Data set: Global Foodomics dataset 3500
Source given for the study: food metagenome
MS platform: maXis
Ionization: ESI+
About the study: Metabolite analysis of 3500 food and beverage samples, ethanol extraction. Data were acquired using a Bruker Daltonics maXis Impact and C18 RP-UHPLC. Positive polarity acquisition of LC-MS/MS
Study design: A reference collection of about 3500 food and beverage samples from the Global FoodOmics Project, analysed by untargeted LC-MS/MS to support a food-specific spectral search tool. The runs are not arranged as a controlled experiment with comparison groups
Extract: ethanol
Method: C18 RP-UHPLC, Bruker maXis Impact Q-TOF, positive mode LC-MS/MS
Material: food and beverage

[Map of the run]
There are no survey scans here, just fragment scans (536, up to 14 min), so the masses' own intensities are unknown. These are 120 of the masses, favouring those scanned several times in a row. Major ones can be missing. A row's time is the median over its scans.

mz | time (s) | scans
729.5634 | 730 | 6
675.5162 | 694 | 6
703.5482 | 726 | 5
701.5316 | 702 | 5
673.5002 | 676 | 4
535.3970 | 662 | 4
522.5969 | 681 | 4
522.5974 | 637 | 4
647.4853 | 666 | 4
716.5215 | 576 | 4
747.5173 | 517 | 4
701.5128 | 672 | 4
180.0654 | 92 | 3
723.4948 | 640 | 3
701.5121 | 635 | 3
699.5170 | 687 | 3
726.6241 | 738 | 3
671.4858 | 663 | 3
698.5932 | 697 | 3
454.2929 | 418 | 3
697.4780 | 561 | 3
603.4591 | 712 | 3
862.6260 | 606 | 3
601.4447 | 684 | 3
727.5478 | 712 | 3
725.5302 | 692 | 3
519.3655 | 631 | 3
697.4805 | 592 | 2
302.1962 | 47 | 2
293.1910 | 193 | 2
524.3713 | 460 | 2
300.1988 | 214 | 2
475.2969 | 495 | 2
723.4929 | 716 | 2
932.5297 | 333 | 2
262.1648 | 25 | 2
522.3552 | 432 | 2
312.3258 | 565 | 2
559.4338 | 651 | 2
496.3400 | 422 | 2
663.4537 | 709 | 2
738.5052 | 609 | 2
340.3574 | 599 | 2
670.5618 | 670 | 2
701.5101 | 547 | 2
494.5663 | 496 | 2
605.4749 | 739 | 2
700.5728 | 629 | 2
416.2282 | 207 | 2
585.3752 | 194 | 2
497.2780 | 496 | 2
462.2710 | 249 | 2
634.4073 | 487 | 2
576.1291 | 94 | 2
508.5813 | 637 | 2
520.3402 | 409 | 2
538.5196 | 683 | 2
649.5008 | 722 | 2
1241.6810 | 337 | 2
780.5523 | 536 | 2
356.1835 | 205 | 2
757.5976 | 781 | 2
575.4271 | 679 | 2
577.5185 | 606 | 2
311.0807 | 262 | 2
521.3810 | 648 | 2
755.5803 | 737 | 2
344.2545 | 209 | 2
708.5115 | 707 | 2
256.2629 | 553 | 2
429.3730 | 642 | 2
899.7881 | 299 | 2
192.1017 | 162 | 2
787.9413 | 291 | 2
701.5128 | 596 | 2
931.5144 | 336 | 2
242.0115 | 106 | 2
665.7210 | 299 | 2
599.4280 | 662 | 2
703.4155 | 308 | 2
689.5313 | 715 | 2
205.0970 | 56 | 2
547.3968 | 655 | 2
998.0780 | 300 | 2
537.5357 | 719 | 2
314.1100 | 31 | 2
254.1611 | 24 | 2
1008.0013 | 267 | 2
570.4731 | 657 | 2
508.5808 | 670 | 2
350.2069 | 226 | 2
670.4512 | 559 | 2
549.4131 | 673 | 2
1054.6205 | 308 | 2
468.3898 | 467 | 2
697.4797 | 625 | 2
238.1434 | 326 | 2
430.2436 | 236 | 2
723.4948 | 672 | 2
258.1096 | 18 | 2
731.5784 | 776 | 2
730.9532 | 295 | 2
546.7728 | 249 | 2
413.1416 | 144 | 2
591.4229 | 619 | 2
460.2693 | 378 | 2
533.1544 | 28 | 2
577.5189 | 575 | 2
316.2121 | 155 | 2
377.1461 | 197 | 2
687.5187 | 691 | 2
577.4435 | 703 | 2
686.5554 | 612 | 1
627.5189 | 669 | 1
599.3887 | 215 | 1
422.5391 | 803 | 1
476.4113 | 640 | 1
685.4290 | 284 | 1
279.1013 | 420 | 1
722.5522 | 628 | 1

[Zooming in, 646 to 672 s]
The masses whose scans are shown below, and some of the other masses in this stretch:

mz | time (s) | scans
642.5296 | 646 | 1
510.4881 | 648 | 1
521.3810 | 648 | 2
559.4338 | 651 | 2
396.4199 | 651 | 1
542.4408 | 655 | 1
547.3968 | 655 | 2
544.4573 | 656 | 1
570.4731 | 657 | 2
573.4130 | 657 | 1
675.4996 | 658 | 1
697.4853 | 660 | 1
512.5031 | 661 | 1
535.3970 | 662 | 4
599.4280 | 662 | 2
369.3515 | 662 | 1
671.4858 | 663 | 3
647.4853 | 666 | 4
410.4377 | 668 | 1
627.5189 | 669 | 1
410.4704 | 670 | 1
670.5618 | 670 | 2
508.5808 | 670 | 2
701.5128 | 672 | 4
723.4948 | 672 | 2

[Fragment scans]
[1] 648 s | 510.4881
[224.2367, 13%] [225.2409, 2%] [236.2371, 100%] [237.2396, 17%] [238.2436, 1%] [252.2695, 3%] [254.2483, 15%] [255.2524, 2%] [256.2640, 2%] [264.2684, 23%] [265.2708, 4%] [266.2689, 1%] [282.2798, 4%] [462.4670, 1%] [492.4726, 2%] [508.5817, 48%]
Likely the lipid Cer 32:1;O2 (C32H63NO3, [M+H]+).

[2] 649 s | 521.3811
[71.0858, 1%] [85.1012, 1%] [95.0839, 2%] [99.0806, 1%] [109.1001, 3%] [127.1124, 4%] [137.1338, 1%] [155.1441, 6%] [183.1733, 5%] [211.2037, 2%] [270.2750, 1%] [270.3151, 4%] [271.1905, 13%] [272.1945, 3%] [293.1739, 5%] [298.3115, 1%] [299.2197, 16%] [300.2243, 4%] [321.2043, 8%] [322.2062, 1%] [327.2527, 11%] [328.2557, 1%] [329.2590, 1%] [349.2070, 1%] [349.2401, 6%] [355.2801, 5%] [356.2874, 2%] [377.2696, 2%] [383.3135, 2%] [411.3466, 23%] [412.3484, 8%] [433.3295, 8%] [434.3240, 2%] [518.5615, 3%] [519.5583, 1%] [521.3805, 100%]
Ion C29H54NaO6+, likely [M+Na]+ of C29H54O6; structure open. Class: Glycerolipids.

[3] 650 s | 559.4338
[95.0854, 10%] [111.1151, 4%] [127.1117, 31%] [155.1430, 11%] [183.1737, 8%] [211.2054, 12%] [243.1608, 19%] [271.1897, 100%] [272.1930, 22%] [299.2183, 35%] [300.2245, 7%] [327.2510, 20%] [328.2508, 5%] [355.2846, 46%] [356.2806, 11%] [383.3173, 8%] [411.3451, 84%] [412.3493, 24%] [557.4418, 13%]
By mass alone: 155.1430 C10H19O+, 127.1117 C8H15O+, 95.0854 C7H11+. No confident formula. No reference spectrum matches.

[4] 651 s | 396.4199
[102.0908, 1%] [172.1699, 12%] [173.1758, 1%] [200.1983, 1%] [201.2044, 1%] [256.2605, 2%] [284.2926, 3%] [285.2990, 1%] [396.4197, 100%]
Tentatively N-octyloctadecanamide, CCCCCCCCCCCCCCCCCC(=O)NCCCCCCCC or a related isomer (C26H53NO, [M+H]+). Class: Fatty Acyls.
Structure candidates for C26H53NO [M+H]+, most likely first:
- 0.13 N-octyloctadecanamide, CCCCCCCCCCCCCCCCCC(=O)NCCCCCCCC
- 0.12 N-hexadecyldecanamide, CCCCCCCCCCCCCCCCNC(=O)CCCCCCCCC
- 0.07 16-methyl-N-octylheptadecanamide, CCCCCCCCNC(=O)CCCCCCCCCCCCCCC(C)C
- 0.04 N,N-dioctyldecanamide, CCCCCCCCCC(=O)N(CCCCCCCC)CCCCCCCC
- 0.64 not listed

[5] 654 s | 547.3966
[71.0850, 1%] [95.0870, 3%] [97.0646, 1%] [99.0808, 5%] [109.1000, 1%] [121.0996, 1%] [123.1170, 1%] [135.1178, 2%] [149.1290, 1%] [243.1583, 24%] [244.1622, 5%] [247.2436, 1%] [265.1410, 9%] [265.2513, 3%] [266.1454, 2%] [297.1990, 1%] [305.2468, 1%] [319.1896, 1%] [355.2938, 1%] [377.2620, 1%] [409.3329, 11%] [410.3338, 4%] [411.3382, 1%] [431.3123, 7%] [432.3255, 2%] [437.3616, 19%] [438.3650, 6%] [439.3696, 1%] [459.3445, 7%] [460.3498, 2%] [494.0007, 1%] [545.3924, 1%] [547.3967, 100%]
Tentative composition C31H56NaO6+.

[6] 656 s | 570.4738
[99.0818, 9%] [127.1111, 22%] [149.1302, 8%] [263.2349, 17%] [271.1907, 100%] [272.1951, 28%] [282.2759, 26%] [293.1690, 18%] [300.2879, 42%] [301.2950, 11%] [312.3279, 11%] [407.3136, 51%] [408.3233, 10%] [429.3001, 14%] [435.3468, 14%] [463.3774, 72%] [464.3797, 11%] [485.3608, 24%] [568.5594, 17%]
Tentative composition C33H64NO6+. Some main peaks are unassigned, so the spectrum may be mixed.

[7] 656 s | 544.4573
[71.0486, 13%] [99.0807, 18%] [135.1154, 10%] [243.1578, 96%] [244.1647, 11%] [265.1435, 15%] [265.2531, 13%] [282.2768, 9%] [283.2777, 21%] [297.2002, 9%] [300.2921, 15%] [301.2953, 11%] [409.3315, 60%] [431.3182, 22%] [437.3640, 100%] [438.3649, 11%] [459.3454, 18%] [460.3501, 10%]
Tentative composition C31H62NO6+. Some main peaks are unassigned, so the spectrum may be mixed.

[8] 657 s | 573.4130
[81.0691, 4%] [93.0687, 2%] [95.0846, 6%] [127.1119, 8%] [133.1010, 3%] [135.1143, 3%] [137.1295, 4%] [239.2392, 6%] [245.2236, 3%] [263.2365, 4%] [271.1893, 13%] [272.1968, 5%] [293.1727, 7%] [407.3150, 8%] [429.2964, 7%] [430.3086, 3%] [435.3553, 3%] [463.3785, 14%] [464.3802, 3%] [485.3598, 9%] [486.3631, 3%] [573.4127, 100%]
Tentative composition C33H58NaO6+.

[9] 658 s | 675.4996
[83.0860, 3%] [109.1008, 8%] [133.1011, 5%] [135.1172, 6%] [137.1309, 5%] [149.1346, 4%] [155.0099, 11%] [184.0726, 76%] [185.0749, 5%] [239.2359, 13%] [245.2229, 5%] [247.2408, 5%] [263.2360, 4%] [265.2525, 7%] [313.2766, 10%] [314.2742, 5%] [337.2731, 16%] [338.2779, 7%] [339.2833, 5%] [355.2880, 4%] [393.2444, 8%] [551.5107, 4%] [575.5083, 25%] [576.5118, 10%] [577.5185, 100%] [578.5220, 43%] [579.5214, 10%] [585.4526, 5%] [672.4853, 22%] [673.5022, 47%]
By mass alone: 135.1172 C10H15+, 109.1008 C8H13+. No confident formula. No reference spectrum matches.

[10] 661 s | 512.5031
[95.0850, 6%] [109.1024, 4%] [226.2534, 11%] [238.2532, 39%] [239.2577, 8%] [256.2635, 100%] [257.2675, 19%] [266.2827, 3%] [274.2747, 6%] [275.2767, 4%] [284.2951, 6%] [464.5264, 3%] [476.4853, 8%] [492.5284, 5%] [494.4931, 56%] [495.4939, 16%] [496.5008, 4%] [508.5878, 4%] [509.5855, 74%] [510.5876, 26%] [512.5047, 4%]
Precursor loses H2O to 494.4931. A weak lead: Cer 32:0;O2, C32H65NO3, [M+H]+. This scan alone may not settle the call.

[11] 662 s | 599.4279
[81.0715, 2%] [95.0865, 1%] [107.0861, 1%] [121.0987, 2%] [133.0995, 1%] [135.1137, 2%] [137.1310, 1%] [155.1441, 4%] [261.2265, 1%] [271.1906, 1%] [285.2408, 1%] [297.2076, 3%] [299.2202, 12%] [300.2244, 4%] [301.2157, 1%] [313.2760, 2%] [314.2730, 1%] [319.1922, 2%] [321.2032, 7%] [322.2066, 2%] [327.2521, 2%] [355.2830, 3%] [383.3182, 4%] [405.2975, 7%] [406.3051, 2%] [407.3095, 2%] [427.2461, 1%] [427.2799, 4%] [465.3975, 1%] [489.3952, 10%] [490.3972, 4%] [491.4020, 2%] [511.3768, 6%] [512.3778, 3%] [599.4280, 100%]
Tentative composition C35H60NaO6+.

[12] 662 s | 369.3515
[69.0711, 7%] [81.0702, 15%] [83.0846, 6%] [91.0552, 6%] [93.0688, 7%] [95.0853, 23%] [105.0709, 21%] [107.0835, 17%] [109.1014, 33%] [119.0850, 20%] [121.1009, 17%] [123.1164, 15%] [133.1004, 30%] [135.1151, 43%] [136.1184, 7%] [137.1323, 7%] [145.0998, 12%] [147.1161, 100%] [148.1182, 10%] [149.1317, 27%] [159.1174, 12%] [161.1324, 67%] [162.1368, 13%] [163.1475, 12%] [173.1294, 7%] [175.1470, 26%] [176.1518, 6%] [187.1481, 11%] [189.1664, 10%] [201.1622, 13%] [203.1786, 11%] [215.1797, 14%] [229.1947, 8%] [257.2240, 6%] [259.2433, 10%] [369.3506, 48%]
Tentatively Cholesterol, CC(C)CCCC(C)C1CCC2C3CC=C4CC(O)CCC4(C)C3CCC12C (C27H46O, [M+H-H2O]+). Class: Steroids and steroid derivatives.
Structure candidates for C27H46O [M+H-H2O]+, most likely first:
- 0.59 Cholesterol, CC(C)CCCC(C)C1CCC2C3CC=C4CC(O)CCC4(C)C3CCC12C
- 0.41 not listed

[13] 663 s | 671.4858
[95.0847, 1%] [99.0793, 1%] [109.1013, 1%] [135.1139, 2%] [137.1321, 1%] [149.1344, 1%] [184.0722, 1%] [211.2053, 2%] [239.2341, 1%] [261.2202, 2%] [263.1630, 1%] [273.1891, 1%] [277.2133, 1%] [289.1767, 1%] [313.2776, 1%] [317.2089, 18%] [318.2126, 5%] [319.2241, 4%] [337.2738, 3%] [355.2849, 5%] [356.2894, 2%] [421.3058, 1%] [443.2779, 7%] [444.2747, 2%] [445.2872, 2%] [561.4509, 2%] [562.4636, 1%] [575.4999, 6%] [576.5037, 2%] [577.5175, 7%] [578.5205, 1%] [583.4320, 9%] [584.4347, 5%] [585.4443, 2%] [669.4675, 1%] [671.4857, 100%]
Tentative composition C39H68NaO7+.

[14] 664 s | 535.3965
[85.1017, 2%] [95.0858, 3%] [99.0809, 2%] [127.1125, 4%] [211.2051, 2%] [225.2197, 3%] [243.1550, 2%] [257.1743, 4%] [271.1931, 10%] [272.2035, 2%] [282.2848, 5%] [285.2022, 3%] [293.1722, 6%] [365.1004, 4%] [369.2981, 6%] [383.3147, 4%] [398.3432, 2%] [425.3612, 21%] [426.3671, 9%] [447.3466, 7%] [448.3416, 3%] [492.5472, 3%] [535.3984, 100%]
Tentative composition C30H56NaO6+.

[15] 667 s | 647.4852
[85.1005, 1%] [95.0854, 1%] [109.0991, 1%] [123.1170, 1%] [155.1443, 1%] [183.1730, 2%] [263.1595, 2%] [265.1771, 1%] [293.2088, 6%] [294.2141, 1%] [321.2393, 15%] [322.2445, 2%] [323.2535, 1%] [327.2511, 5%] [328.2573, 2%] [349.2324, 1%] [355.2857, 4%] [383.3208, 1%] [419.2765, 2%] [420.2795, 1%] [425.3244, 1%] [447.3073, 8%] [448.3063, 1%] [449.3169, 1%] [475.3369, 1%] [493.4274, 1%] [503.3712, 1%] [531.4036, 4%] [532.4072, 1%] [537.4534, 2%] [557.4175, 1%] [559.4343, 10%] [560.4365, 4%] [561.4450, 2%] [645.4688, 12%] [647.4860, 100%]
Tentative composition C37H68NaO7+. This scan alone may not settle the call.

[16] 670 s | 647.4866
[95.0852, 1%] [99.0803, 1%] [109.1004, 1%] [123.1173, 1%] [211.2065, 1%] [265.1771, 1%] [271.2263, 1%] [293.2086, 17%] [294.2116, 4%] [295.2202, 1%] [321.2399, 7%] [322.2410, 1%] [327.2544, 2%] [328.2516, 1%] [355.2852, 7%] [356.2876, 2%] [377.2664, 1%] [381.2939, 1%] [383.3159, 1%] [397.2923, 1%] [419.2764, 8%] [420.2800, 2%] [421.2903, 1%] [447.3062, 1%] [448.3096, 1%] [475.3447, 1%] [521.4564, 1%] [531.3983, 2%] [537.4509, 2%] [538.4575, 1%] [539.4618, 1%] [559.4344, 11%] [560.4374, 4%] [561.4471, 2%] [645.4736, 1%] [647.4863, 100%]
Tentative composition C37H68NaO7+.

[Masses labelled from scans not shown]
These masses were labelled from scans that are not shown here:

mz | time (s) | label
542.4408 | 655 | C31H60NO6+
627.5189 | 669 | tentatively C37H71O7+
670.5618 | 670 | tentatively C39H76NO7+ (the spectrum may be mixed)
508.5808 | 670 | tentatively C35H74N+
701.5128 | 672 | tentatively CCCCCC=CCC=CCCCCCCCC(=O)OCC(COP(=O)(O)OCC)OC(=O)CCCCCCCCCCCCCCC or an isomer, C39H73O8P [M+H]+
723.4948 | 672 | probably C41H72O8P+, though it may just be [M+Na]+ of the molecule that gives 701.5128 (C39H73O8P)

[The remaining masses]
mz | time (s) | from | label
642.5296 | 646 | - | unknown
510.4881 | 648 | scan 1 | likely Cer 32:1;O2, C32H63NO3 [M+H]+
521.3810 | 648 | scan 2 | probably C29H54O6 [M+Na]+
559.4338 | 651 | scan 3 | unknown
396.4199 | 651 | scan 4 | tentatively N-octyloctadecanamide or an isomer, C26H53NO [M+H]+, usually a lab contaminant
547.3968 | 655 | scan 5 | tentatively C31H56NaO6+
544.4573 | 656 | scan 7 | tentatively C31H62NO6+ (the spectrum may be mixed)
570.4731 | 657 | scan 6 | tentatively C33H64NO6+ (the spectrum may be mixed)
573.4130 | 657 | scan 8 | tentatively C33H58NaO6+
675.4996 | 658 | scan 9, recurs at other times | unknown (perhaps background, or a peak's tail)
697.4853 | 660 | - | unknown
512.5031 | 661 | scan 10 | tentatively Cer 32:0;O2, C32H65NO3 [M+H]+
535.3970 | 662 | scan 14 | tentatively C30H56NaO6+
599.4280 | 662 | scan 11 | tentatively C35H60NaO6+
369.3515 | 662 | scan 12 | tentatively Cholesterol, C27H46O [M+H-H2O]+
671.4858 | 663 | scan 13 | tentatively C39H68NaO7+
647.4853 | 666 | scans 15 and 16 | tentatively C37H68NaO7+
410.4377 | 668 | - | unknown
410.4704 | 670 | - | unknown